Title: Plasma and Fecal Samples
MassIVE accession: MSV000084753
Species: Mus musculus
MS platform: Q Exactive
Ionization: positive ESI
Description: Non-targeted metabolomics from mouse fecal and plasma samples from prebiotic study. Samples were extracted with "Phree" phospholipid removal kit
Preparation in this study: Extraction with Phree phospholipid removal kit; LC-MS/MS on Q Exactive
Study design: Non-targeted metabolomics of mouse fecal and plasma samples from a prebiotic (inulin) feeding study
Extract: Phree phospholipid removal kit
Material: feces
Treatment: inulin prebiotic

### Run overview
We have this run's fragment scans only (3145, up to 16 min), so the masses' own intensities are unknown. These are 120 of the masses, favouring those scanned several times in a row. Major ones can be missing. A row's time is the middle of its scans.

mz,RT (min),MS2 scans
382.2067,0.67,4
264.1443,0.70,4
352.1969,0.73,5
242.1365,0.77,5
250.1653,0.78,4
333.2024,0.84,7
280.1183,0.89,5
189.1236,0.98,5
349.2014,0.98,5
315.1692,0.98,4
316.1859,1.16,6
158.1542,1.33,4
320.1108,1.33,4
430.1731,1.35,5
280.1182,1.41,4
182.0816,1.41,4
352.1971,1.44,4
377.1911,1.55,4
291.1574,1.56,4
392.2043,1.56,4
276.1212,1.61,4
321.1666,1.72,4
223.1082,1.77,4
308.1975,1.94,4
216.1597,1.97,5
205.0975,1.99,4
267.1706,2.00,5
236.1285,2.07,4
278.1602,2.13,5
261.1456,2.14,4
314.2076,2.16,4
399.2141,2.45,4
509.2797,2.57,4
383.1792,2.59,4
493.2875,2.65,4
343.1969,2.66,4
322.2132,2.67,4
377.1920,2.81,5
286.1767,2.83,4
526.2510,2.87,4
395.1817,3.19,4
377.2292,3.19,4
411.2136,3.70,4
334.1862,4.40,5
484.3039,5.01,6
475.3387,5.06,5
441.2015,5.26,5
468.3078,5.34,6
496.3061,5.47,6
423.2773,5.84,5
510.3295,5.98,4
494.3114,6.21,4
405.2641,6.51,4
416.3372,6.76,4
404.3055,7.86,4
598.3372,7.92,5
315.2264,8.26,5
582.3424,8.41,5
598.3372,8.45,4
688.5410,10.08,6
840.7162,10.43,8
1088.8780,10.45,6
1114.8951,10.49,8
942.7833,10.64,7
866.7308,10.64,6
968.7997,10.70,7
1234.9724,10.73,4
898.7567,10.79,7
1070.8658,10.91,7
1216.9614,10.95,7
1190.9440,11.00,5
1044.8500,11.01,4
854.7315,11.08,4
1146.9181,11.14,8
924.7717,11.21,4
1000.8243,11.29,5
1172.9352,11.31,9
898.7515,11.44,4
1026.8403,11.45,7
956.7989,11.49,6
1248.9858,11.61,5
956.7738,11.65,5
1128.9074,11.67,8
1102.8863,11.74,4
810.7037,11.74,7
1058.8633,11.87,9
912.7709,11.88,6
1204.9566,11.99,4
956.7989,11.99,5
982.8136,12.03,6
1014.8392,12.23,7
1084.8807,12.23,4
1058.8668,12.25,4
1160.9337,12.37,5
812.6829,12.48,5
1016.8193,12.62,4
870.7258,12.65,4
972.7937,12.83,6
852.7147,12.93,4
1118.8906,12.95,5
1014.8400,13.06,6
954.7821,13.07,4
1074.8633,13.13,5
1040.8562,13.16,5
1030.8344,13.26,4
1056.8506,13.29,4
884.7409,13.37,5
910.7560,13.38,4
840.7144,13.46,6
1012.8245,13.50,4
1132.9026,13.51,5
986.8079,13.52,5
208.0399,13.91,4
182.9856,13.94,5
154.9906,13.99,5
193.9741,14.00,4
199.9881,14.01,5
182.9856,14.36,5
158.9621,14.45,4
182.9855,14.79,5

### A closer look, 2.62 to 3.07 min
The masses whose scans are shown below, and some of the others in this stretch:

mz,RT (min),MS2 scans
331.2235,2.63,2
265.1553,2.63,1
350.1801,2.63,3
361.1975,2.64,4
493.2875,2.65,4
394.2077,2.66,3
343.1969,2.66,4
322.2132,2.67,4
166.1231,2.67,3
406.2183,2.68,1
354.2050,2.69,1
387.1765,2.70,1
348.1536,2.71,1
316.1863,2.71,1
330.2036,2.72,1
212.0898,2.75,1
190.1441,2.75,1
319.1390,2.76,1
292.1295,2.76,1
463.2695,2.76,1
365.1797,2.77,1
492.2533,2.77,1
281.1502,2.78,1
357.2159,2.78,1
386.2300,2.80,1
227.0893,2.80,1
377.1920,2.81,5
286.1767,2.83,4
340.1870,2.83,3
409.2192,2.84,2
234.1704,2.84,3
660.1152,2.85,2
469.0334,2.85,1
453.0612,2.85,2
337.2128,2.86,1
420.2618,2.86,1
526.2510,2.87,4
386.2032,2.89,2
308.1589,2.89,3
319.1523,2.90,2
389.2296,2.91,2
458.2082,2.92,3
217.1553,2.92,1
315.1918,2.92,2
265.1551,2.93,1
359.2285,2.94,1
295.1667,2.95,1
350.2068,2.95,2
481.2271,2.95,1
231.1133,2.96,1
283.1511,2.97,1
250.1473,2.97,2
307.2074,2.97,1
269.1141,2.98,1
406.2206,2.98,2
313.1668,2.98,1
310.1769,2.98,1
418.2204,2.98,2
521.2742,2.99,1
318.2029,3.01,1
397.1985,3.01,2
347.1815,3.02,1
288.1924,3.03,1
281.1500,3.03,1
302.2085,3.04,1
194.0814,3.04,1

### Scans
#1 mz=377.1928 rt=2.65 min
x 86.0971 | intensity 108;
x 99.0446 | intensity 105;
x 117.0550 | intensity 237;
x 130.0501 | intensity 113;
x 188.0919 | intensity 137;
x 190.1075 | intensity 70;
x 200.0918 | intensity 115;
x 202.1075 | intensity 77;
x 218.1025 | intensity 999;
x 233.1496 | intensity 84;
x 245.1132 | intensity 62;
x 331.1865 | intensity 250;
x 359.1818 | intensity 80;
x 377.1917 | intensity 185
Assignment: Ion C16H29N2O8+, likely [M+H]+ of C16H28N2O8; structure open. Class: Carboxylic acids and derivatives.
Peak formulas, by exact mass: m/z 86.0971 C5H12N+; m/z 99.0446 C5H7O2+; m/z 117.0550 C5H9O3+; m/z 130.0501 C5H8NO3+; m/z 188.0919 C8H14NO4+; m/z 190.1075 C8H16NO4+; m/z 200.0918 C9H14NO4+; m/z 202.1075 C9H16NO4+; m/z 218.1025 C9H16NO5+; m/z 233.1496 C10H21N2O4+; m/z 245.1132 C10H17N2O5+; m/z 331.1865 C15H27N2O6+ (loss of CH2O2); m/z 359.1818 C16H27N2O7+ (loss of H2O); m/z 377.1917 precursor

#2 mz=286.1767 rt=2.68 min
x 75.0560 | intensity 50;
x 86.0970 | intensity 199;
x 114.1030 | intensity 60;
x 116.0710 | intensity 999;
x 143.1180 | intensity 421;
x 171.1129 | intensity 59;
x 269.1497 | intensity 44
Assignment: Ion C13H24N3O4+, likely [M+H]+ of C13H23N3O4; structure open.
Peak formulas, by exact mass: m/z 75.0560 C2H7N2O+; m/z 86.0970 C5H12N+; m/z 114.1030 C5H12N3+; m/z 116.0710 C5H10NO2+; m/z 143.1180 C7H15N2O+; m/z 171.1129 C8H15N2O2+; m/z 269.1497 C13H21N2O4+ (loss of NH3)

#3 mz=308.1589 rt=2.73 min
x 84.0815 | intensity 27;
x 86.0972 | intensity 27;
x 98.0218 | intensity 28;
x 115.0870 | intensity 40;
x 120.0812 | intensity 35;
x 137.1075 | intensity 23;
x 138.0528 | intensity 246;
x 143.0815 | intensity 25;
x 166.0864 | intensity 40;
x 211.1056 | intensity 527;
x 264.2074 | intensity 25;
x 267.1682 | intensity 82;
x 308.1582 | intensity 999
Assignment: Appears at about the same time as scan 2, and together they fit one molecule, C13H23N3O4, as [M+H]+ there and [M+Na]+ here. So this ion is probably C13H23N3NaO4+.
Peak formulas, by exact mass: m/z 84.0815 C5H10N+; m/z 86.0972 C5H12N+; m/z 98.0218 C2H5NNaO2+; m/z 115.0870 C5H11N2O+; m/z 120.0812 C8H10N+; m/z 137.1075 C8H13N2+; m/z 138.0528 C5H9NNaO2+; m/z 143.0815 C6H11N2O2+; m/z 166.0864 C9H12NO2+; m/z 211.1056 C8H16N2NaO3+ (loss of C5H7NO); m/z 308.1582 precursor

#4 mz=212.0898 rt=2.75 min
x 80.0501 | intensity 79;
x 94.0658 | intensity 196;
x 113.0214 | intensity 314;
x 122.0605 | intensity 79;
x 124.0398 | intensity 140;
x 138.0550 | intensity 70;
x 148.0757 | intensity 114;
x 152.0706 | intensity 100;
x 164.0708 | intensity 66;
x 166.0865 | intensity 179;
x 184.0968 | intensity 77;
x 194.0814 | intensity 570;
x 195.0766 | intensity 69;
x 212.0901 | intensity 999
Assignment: Composition C8H15NNaO4+; not identified further. This ion alone may not settle the call.

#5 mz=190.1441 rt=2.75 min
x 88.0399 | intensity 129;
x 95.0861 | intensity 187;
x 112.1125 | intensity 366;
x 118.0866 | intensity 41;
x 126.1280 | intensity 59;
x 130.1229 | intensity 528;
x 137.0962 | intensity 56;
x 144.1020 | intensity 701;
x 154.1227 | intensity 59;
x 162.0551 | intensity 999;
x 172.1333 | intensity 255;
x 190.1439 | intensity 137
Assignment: Ion C9H20NO3+, likely [M+H]+ of C9H19NO3; structure open.
Peak formulas, by exact mass: m/z 88.0399 C3H6NO2+; m/z 95.0861 C7H11+; m/z 112.1125 C7H14N+ (loss of C2H6O3); m/z 118.0866 C5H12NO2+ (loss of C4H8O); m/z 126.1280 C8H16N+ (loss of CH2O2 + H2O); m/z 130.1229 C7H16NO+ (loss of C2H4O2); m/z 137.0962 C9H13O+ (loss of 2 H2O + NH3); m/z 144.1020 C7H14NO2+ (loss of C2H6O); m/z 154.1227 C9H16NO+ (loss of 2 H2O); m/z 172.1333 C9H18NO2+ (loss of H2O); m/z 190.1439 precursor
Chance of each structure for C9H19NO3 [M+H]+: 0.12 CCCCCC(O)C(N)CC(=O)O (in silico); 0.05 CCCCC(O)CC(N)CC(=O)O (in silico); 0.83 something else

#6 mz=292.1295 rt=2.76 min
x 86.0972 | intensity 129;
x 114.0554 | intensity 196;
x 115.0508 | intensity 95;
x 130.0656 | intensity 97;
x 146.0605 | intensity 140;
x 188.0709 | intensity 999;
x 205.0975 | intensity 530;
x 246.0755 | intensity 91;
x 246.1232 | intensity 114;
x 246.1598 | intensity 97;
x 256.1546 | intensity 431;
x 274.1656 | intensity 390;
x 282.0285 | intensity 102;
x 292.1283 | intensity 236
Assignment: Ion C14H18N3O4+, likely [M+H]+ of C14H17N3O4; structure open. Class: Carboxylic acids and derivatives.
Peak formulas, by exact mass: m/z 86.0972 C5H12N+; m/z 114.0554 C5H8NO2+; m/z 115.0508 C4H7N2O2+; m/z 130.0656 C9H8N+; m/z 146.0605 C9H8NO+; m/z 188.0709 C11H10NO2+; m/z 205.0975 C11H13N2O2+ (loss of C3H5NO2); m/z 246.0755 C13H12NO4+ (loss of CH6N2); m/z 246.1232 C13H16N3O2+ (loss of CH2O2); m/z 292.1283 precursor
Chance of each structure for C14H17N3O4 [M+H]+: 0.40 NC(CO)C(=O)NC(Cc1c[nH]c2ccccc12)C(=O)O; 0.03 CC(NNC(Cc1c[nH]c2ccccc12)C(=O)O)C(=O)O; 0.57 something else

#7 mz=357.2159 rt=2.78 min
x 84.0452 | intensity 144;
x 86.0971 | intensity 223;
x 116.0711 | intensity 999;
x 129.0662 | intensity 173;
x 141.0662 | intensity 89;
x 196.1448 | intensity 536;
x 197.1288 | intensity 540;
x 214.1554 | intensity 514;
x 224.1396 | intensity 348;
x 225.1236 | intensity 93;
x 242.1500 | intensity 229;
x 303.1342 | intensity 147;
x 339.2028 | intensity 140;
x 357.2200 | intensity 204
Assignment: Ion C16H29N4O5+, likely [M+H]+ of C16H28N4O5; structure open.
Peak formulas, by exact mass: m/z 84.0452 C4H6NO+; m/z 86.0971 C5H12N+; m/z 116.0711 C5H10NO2+; m/z 129.0662 C5H9N2O2+; m/z 141.0662 C6H9N2O2+; m/z 196.1448 C10H18N3O+; m/z 197.1288 C10H17N2O2+; m/z 214.1554 C10H20N3O2+; m/z 224.1396 C11H18N3O2+; m/z 225.1236 C11H17N2O3+; m/z 242.1500 C11H20N3O3+; m/z 339.2028 C16H27N4O4+ (loss of H2O)
Chance of each structure for C16H28N4O5 [M+H]+: 0.46 Gln-Leu-Pro, CC(C)CC(NC(=O)C(N)CCC(N)=O)C(=O)N1CCCC1C(=O)O; 0.12 Gln-Ile-Pro, CCC(C)C(NC(=O)C(N)CCC(N)=O)C(=O)N1CCCC1C(=O)O; 0.42 something else

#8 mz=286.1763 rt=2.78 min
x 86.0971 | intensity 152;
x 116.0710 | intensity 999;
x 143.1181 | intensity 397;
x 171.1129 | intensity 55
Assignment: Ion C13H24N3O4+, likely [M+H]+ of C13H23N3O4; structure open. Class: Carboxylic acids and derivatives.
Peak formulas, by exact mass: m/z 86.0971 C5H12N+; m/z 116.0710 C5H10NO2+; m/z 143.1181 C7H15N2O+; m/z 171.1129 C8H15N2O2+
Chance of each structure for C13H23N3O4 [M+H]+: 0.14 Gly-Leu-Pro, CC(C)CC(NC(=O)CN)C(=O)N1CCCC1C(=O)O; 0.09 Ala-Val-Pro, CC(N)C(=O)NC(C(=O)N1CCCC1C(=O)O)C(C)C; 0.06 Gly-Ile-Pro, CCC(C)C(NC(=O)CN)C(=O)N1CCCC1C(=O)O; 0.06 CC(C)CC(N)C(=O)NCC(=O)N1CCCC1C(=O)O; 0.03 Val-Ala-Pro, CC(NC(=O)C(N)C(C)C)C(=O)N1CCCC1C(=O)O; 0.62 something else

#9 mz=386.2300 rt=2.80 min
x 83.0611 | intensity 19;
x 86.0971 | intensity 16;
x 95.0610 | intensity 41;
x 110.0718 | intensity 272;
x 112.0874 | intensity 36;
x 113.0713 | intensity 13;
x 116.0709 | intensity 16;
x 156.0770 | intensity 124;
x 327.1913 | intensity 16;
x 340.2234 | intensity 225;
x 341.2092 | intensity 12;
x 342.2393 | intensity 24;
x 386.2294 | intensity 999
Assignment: Level 3: related to the [M+H]+ ion of a known compound, CCCCCC(C)NC(Cc1cnc[nH]1)C(=O)O, with +C5H8O4 (+132.0423 Da). (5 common, 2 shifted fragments) Formula C18H31N3O6, [M+H]+. The scaffold is a hypothesis.
Peak formulas, by exact mass: m/z 83.0611 C4H7N2+; m/z 95.0610 C5H7N2+; m/z 110.0718 C5H8N3+; m/z 112.0874 C5H10N3+; m/z 156.0770 C6H10N3O2+; m/z 340.2234 C17H30N3O4+ (loss of CH2O2); m/z 342.2393 C17H32N3O4+ (loss of CO2); m/z 386.2294 precursor

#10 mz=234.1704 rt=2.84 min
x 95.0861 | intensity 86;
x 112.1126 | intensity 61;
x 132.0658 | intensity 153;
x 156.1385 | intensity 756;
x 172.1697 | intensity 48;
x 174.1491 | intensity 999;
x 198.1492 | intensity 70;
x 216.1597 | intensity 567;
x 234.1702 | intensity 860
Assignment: Ion C11H24NO4+, likely [M+H]+ of C11H23NO4; structure open.
Peak formulas, by exact mass: m/z 95.0861 C7H11+; m/z 112.1126 C7H14N+; m/z 132.0658 C5H10NO3+; m/z 156.1385 C9H18NO+ (loss of C2H6O3); m/z 172.1697 C10H22NO+ (loss of CH2O3); m/z 174.1491 C9H20NO2+ (loss of C2H4O2); m/z 198.1492 C11H20NO2+ (loss of 2 H2O); m/z 216.1597 C11H22NO3+ (loss of H2O); m/z 234.1702 precursor
Chance of each structure for C11H23NO4 [M+H]+: 0.10 CCCCCC(O)C(CC(=O)O)NCCO (in silico); 0.90 something else

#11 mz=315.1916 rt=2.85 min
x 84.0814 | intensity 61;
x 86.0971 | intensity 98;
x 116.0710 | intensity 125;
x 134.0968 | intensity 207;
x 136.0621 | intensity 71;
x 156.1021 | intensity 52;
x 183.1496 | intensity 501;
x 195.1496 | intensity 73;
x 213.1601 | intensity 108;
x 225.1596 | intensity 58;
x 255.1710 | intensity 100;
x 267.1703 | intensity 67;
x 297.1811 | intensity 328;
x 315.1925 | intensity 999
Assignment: Tentative composition C15H27N2O5+.
Peak formulas, by exact mass: m/z 84.0814 C5H10N+; m/z 86.0971 C5H12N+; m/z 116.0710 C5H10NO2+; m/z 134.0968 C9H12N+; m/z 156.1021 C8H14NO2+; m/z 183.1496 C10H19N2O+; m/z 195.1496 C11H19N2O+; m/z 213.1601 C11H21N2O2+; m/z 225.1596 C12H21N2O2+ (loss of C3H6O3); m/z 255.1710 C13H23N2O3+ (loss of C2H4O2); m/z 267.1703 C14H23N2O3+ (loss of CH4O2); m/z 297.1811 C15H25N2O4+ (loss of H2O); m/z 315.1925 precursor
Chance of each structure for C15H26N2O5 [M+H]+: 0.10 CCC12CN3CC(C)(CN(C1)C3C(O)C(O)C(O)CO)C2=O; 0.90 something else

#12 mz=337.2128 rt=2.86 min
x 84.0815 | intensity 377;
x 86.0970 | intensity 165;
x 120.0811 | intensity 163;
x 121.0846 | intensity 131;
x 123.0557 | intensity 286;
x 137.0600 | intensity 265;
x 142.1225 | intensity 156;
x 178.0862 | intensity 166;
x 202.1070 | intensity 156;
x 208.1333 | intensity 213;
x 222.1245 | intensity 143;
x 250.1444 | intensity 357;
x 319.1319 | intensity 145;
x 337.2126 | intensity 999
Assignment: C18H29N2O4+ fits the precursor's mass; [M+H]+ of C18H28N2O4. Structure not assigned.
Peak formulas, by exact mass: m/z 84.0815 C5H10N+; m/z 86.0970 C5H12N+; m/z 120.0811 C8H10N+; m/z 123.0557 C6H7N2O+; m/z 137.0600 C8H9O2+; m/z 142.1225 C8H16NO+; m/z 178.0862 C10H12NO2+; m/z 202.1070 C9H16NO4+; m/z 208.1333 C12H18NO2+; m/z 222.1245 C13H18O3+•; m/z 250.1444 C14H20NO3+ (loss of C4H9NO); m/z 337.2126 precursor

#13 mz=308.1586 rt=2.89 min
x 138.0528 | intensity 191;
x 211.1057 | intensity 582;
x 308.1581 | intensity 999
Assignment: This mass peaks at the same time as that of scan 2, and the two masses fit one molecule, C13H23N3O4, as [M+H]+ there and [M+Na]+ here. So this ion is probably C13H23N3NaO4+.
Peak formulas, by exact mass: m/z 138.0528 C5H9NNaO2+; m/z 211.1057 C8H16N2NaO3+ (loss of C5H7NO); m/z 308.1581 precursor
Chance of each structure for C13H23N3O4 [M+Na]+: 0.45 Val-Ala-Pro, CC(NC(=O)C(N)C(C)C)C(=O)N1CCCC1C(=O)O; 0.09 Ala-Val-Pro, CC(N)C(=O)NC(C(=O)N1CCCC1C(=O)O)C(C)C; 0.46 something else

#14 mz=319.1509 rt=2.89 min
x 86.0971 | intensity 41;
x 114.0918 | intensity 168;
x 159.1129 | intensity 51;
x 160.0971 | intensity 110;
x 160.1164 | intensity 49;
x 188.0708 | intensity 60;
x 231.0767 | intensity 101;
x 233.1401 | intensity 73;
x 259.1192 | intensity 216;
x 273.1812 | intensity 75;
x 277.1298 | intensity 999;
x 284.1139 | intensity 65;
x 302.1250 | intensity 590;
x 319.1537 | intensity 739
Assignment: Tentative composition C14H19N6O3+.
Peak formulas, by exact mass: m/z 86.0971 C5H12N+; m/z 114.0918 C6H12NO+; m/z 159.1129 C7H15N2O2+; m/z 160.0971 C7H14NO3+; m/z 188.0708 C11H10NO2+; m/z 231.0767 C12H11N2O3+ (loss of C2H8N4); m/z 233.1401 C12H17N4O+ (loss of C2H2N2O2); m/z 259.1192 C13H15N4O2+ (loss of CH4N2O); m/z 277.1298 C13H17N4O3+ (loss of CH2N2); m/z 284.1139 C14H14N5O2+ (loss of H2O + NH3); m/z 302.1250 C14H16N5O3+ (loss of NH3); m/z 319.1537 precursor

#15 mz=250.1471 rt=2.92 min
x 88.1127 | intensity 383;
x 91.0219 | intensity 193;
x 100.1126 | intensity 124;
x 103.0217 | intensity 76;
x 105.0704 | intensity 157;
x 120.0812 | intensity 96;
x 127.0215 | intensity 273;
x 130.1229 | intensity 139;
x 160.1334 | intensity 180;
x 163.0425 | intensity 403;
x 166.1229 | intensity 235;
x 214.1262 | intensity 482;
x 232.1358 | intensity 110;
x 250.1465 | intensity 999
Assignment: Mass differences fit H2O to 232.1358, 2 H2O to 214.1262. Formula candidates: C11H24NO3S+ 0.89. If right, neutral C11H23NO3S, [M+H]+. Under C11H24NO3S+: fragment formulas: 214.1262 C11H20NOS+, 166.1229 C10H16NO+, 163.0425 C6H11O3S+, 160.1334 C8H18NO2+, 130.1229 C7H16NO+, 127.0215 C6H7OS+, 120.0812 C8H10N+, 105.0704 C8H9+, 103.0217 C4H7OS+, 100.1126 C6H14N+, 91.0219 C3H7OS+, 88.1127 C5H14N+.

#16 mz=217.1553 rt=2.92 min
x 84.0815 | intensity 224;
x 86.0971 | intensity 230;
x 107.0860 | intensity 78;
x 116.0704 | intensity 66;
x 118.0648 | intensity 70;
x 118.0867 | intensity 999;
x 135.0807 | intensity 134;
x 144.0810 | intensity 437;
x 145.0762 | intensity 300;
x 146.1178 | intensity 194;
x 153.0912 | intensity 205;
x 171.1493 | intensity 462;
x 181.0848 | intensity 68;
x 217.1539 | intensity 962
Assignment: Ion C10H21N2O3+, likely [M+H]+ of C10H20N2O3; structure open. Class: Carboxylic acids and derivatives.
Peak formulas, by exact mass: m/z 84.0815 C5H10N+; m/z 86.0971 C5H12N+; m/z 107.0860 C8H11+; m/z 116.0704 C5H10NO2+; m/z 118.0648 C8H8N+; m/z 118.0867 C5H12NO2+ (loss of C5H9NO); m/z 135.0807 C9H11O+; m/z 146.1178 C7H16NO2+ (loss of C3H5NO); m/z 153.0912 C9H13O2+; m/z 171.1493 C9H19N2O+ (loss of CH2O2); m/z 217.1539 precursor

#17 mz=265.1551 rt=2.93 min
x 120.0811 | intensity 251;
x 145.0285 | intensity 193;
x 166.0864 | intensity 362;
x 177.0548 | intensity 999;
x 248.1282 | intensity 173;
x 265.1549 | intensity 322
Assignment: Composition C14H21N2O3+; not identified further.
Peak formulas, by exact mass: m/z 120.0811 C8H10N+; m/z 145.0285 C9H5O2+; m/z 166.0864 C9H12NO2+ (loss of C5H9NO); m/z 177.0548 C10H9O3+ (loss of C4H12N2); m/z 248.1282 C14H18NO3+ (loss of NH3); m/z 265.1549 precursor

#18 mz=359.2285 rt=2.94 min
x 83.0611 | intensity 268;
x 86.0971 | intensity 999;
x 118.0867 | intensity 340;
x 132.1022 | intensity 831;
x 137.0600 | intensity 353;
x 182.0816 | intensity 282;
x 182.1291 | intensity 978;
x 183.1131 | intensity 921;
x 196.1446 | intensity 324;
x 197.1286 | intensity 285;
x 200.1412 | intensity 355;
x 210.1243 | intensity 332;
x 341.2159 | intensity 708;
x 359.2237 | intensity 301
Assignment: Ion C16H31N4O5+, likely [M+H]+ of C16H30N4O5; structure open.
Peak formulas, by exact mass: m/z 83.0611 C4H7N2+; m/z 86.0971 C5H12N+; m/z 118.0867 C5H12NO2+; m/z 132.1022 C6H14NO2+; m/z 137.0600 C8H9O2+; m/z 182.0816 C9H12NO3+; m/z 182.1291 C9H16N3O+; m/z 183.1131 C9H15N2O2+; m/z 196.1446 C10H18N3O+; m/z 197.1286 C10H17N2O2+; m/z 210.1243 C10H16N3O2+

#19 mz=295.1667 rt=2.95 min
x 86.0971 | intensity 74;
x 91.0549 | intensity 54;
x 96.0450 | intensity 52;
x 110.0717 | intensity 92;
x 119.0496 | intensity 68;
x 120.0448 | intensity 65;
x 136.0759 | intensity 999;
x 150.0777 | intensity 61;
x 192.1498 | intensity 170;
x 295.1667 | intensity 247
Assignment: Level 3: C15H22N2O4 | [M+H]+ | H-Tyr-Leu-OH or isomer | CC(C)CC(NC(=O)C(N)Cc1ccc(O)cc1)C(=O)O The isomer H-Tyr-Ile-OH (CCC(C)C(NC(=O)C(N)Cc1ccc(O)cc1)C(=O)O) fits about as well.
Peak formulas, by exact mass: m/z 86.0971 C5H12N+; m/z 91.0549 C7H7+; m/z 119.0496 C8H7O+; m/z 136.0759 C8H10NO+; m/z 295.1667 precursor

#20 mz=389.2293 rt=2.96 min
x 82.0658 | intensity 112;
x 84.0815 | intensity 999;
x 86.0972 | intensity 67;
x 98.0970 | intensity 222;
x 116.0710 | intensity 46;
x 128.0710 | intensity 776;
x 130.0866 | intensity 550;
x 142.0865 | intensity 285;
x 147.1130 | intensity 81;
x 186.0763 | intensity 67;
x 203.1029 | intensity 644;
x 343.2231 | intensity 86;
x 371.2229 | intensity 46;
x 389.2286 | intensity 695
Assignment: Ion C18H33N2O7+, likely [M+H]+ of C18H32N2O7; structure open.
Peak formulas, by exact mass: m/z 82.0658 C5H8N+; m/z 84.0815 C5H10N+; m/z 86.0972 C5H12N+; m/z 98.0970 C6H12N+; m/z 116.0710 C5H10NO2+; m/z 128.0710 C6H10NO2+; m/z 130.0866 C6H12NO2+; m/z 142.0865 C7H12NO2+; m/z 147.1130 C6H15N2O2+; m/z 186.0763 C8H12NO4+; m/z 203.1029 C8H15N2O4+; m/z 343.2231 C17H31N2O5+ (loss of CH2O2); m/z 389.2286 precursor

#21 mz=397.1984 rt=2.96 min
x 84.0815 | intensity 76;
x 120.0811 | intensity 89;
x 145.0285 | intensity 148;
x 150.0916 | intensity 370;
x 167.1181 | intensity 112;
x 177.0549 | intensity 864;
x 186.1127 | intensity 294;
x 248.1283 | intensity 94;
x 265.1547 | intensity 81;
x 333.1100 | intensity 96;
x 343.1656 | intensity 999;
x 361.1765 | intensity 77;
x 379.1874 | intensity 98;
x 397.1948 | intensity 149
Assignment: Ion C19H29N2O7+, likely [M+H]+ of C19H28N2O7; structure open.
Peak formulas, by exact mass: m/z 84.0815 C5H10N+; m/z 120.0811 C8H10N+; m/z 145.0285 C9H5O2+; m/z 150.0916 C9H12NO+; m/z 167.1181 C9H15N2O+; m/z 177.0549 C10H9O3+; m/z 186.1127 C9H16NO3+; m/z 248.1283 C14H18NO3+; m/z 265.1547 C14H21N2O3+; m/z 343.1656 C19H23N2O4+ (loss of 3 H2O); m/z 361.1765 C19H25N2O5+ (loss of 2 H2O); m/z 379.1874 C19H27N2O6+ (loss of H2O); m/z 397.1948 precursor

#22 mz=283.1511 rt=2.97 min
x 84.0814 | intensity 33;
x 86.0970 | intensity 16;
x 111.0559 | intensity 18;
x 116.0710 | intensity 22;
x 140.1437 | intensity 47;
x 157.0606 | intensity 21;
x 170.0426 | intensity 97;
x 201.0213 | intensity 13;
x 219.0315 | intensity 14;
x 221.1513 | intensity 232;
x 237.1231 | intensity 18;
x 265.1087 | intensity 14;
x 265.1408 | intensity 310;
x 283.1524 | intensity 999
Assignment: Mass differences fit H2O to 265.1408. Fragments with one fitting formula: 116.0710 C5H10NO2+, 86.0970 C5H12N+, 84.0814 C5H10N+.

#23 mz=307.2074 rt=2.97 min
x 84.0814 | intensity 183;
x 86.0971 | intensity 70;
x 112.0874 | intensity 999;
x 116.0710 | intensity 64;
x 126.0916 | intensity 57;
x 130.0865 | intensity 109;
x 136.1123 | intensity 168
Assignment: Fragments with one fitting formula: 116.0710 C5H10NO2+, 86.0971 C5H12N+, 84.0814 C5H10N+. Possible markers: 84.0814 (lysine or pipecolate immonium).

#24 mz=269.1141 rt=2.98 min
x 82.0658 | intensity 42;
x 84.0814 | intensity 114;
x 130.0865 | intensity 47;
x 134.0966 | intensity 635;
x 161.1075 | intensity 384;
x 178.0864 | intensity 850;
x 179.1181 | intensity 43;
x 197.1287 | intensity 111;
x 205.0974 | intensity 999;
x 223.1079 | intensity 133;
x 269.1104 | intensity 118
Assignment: Ion C12H17N2O5+, likely [M+H]+ of C12H16N2O5; structure open.
Peak formulas, by exact mass: m/z 82.0658 C5H8N+; m/z 84.0814 C5H10N+; m/z 130.0865 C6H12NO2+; m/z 134.0966 C9H12N+; m/z 161.1075 C10H13N2+; m/z 178.0864 C10H12NO2+ (loss of C2H5NO3); m/z 179.1181 C10H15N2O+ (loss of C2H2O4); m/z 197.1287 C10H17N2O2+ (loss of C2O3); m/z 205.0974 C11H13N2O2+ (loss of CH2O2 + H2O); m/z 223.1079 C11H15N2O3+ (loss of CH2O2)
Chance of each structure for C12H16N2O5 [M+H]+: 0.18 NC(CCCCn1c(C=O)ccc1C(=O)O)C(=O)O (in silico); 0.82 something else

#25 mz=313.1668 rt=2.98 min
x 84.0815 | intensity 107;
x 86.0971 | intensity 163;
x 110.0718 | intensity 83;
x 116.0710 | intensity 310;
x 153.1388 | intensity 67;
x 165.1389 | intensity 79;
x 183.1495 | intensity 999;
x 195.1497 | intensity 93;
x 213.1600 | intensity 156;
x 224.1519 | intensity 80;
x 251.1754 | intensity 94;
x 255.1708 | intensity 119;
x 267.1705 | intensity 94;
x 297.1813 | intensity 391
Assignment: Fragments with one fitting formula: 165.1389 C10H17N2+, 153.1388 C9H17N2+, 116.0710 C5H10NO2+, 86.0971 C5H12N+, 84.0815 C5H10N+. Possible markers: 86.0971 (leucine or isoleucine immonium).

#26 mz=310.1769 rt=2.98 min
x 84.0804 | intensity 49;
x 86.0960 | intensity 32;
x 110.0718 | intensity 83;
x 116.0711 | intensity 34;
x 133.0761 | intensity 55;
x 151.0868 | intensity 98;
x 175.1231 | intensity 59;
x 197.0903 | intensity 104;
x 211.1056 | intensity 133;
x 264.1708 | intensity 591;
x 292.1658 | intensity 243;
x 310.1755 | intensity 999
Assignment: Tentative composition C15H24N3O4+.
Peak formulas, by exact mass: m/z 84.0804 C5H10N+; m/z 86.0960 C5H12N+; m/z 110.0718 C5H8N3+; m/z 116.0711 C5H10NO2+; m/z 133.0761 C8H9N2+; m/z 151.0868 C8H11N2O+; m/z 175.1231 C11H15N2+; m/z 264.1708 C14H22N3O2+ (loss of CH2O2); m/z 292.1658 C15H22N3O3+ (loss of H2O); m/z 310.1755 precursor

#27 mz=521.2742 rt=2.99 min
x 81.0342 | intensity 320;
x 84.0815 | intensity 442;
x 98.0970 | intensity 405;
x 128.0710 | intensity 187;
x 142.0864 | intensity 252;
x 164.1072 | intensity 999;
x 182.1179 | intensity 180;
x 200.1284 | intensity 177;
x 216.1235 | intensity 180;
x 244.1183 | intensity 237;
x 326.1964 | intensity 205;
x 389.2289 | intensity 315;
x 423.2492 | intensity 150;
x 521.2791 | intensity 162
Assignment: Fragments with one fitting formula: 128.0710 C6H10NO2+, 98.0970 C6H12N+, 84.0815 C5H10N+, 81.0342 C5H5O+. Possible markers: 84.0815 (lysine or pipecolate immonium).

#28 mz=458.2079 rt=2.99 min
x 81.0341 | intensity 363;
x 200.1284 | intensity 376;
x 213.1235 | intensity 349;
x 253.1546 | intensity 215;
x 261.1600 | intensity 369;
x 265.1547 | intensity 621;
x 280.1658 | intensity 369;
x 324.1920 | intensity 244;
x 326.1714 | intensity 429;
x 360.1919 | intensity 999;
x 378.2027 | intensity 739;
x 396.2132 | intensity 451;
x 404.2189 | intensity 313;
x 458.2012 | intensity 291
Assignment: Fragments with one fitting formula: 81.0341 C5H5O+.

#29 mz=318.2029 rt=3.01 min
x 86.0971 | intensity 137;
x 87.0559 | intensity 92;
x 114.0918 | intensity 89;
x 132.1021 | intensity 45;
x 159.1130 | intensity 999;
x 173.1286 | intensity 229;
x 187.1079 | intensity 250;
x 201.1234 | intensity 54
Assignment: Ion C14H28N3O5+, likely [M+H]+ of C14H27N3O5; structure open.
Peak formulas, by exact mass: m/z 86.0971 C5H12N+; m/z 87.0559 C3H7N2O+; m/z 114.0918 C6H12NO+; m/z 132.1021 C6H14NO2+; m/z 159.1130 C7H15N2O2+; m/z 173.1286 C8H17N2O2+; m/z 187.1079 C8H15N2O3+; m/z 201.1234 C9H17N2O3+
Chance of each structure for C14H27N3O5 [M+H]+: 0.25 Ser-Val-Leu, CC(C)CC(NC(=O)C(NC(=O)C(N)CO)C(C)C)C(=O)O; 0.12 Ser-Val-Ile, CCC(C)C(NC(=O)C(NC(=O)C(N)CO)C(C)C)C(=O)O; 0.63 something else

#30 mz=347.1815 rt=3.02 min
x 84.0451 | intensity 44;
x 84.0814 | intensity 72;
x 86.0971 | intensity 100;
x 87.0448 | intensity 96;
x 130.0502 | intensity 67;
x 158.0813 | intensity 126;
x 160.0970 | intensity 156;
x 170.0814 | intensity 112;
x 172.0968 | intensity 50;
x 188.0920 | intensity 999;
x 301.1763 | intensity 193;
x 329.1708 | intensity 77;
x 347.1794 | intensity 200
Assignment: Ion C15H27N2O7+, likely [M+H]+ of C15H26N2O7; structure open.
Peak formulas, by exact mass: m/z 84.0451 C4H6NO+; m/z 84.0814 C5H10N+; m/z 86.0971 C5H12N+; m/z 87.0448 C4H7O2+; m/z 130.0502 C5H8NO3+; m/z 158.0813 C7H12NO3+; m/z 160.0970 C7H14NO3+; m/z 170.0814 C8H12NO3+; m/z 172.0968 C8H14NO3+; m/z 188.0920 C8H14NO4+; m/z 301.1763 C14H25N2O5+ (loss of CH2O2); m/z 329.1708 C15H25N2O6+ (loss of H2O); m/z 347.1794 precursor

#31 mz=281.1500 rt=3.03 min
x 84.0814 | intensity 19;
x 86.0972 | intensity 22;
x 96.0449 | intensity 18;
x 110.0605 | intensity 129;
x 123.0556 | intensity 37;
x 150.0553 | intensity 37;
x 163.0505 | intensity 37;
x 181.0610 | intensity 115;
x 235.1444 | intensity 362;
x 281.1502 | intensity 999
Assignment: Tentative composition C14H21N2O4+. A better scan would help confirm this.
Peak formulas, by exact mass: m/z 84.0814 C5H10N+; m/z 86.0972 C5H12N+; m/z 96.0449 C5H6NO+; m/z 110.0605 C6H8NO+; m/z 123.0556 C6H7N2O+; m/z 150.0553 C8H8NO2+; m/z 163.0505 C8H7N2O2+; m/z 181.0610 C8H9N2O3+; m/z 235.1444 C13H19N2O2+ (loss of CH2O2); m/z 281.1502 precursor

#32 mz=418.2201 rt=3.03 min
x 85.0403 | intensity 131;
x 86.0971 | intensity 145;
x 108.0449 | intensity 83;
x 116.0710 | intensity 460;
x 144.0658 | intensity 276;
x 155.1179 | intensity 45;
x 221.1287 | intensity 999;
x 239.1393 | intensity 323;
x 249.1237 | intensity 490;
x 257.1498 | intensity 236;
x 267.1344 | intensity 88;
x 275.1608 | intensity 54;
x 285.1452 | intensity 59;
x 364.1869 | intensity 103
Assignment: Fragments with one fitting formula: 144.0658 C6H10NO3+, 116.0710 C5H10NO2+, 108.0449 C6H6NO+, 86.0971 C5H12N+, 85.0403 C3H5N2O+.

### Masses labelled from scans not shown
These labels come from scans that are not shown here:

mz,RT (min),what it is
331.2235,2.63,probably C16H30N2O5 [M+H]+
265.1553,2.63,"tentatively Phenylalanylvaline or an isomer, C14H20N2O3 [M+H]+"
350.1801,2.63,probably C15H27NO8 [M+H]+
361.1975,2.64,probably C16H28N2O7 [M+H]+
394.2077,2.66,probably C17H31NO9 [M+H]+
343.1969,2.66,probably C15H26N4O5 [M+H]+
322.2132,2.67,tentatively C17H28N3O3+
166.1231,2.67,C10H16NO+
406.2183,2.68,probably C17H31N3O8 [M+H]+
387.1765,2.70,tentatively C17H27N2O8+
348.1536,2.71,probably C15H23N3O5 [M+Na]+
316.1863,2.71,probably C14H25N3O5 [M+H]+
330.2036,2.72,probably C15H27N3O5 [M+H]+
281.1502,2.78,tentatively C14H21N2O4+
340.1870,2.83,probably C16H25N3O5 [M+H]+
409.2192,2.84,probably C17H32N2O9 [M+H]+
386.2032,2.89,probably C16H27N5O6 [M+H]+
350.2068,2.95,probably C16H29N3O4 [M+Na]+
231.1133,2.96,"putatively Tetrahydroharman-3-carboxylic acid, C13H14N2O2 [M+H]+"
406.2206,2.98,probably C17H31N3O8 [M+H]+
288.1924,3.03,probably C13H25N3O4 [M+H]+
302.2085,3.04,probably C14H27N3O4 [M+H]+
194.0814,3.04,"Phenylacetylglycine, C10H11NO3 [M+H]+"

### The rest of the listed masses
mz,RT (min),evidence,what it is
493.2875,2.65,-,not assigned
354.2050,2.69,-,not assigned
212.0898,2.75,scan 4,probably C8H15NNaO4+
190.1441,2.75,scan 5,probably C9H19NO3 [M+H]+
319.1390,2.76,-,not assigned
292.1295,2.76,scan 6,probably C14H17N3O4 [M+H]+
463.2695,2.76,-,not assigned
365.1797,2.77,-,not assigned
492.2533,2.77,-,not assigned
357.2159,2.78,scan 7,probably C16H28N4O5 [M+H]+
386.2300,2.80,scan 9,probably C18H31N3O6 [M+H]+
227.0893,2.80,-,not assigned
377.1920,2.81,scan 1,probably C16H28N2O8 [M+H]+
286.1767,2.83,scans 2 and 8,probably C13H23N3O4 [M+H]+
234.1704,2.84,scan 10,probably C11H23NO4 [M+H]+
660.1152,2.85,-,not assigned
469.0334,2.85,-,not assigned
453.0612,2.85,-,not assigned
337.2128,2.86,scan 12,probably C18H28N2O4 [M+H]+
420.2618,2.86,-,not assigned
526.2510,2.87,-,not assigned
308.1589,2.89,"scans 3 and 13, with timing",probably [M+Na]+ of the molecule that gives 286.1767 (C13H23N3O4)
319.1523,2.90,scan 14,tentatively C14H19N6O3+
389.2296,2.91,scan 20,probably C18H32N2O7 [M+H]+
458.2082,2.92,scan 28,not assigned
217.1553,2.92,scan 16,probably C10H20N2O3 [M+H]+
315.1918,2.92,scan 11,tentatively C15H27N2O5+
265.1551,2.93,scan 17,C14H21N2O3+
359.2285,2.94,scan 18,probably C16H30N4O5 [M+H]+
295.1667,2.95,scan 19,"tentatively H-Tyr-Leu-OH or an isomer, C15H22N2O4 [M+H]+"
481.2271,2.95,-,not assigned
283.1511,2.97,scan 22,not assigned
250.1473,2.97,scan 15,not assigned
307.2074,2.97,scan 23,not assigned
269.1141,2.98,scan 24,probably C12H16N2O5 [M+H]+
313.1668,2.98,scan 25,not assigned
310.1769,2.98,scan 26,tentatively C15H24N3O4+
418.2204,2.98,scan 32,not assigned
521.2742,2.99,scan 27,not assigned
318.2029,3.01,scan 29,probably C14H27N3O5 [M+H]+
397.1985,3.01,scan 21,probably C19H28N2O7 [M+H]+
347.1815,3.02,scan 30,probably C15H26N2O7 [M+H]+
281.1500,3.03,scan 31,tentatively C14H21N2O4+

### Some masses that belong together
- At 2.83 min, 2 masses probably come from one molecule, C13H23N3O4: 286.1767 [M+H]+ and 308.1589 [M+Na]+.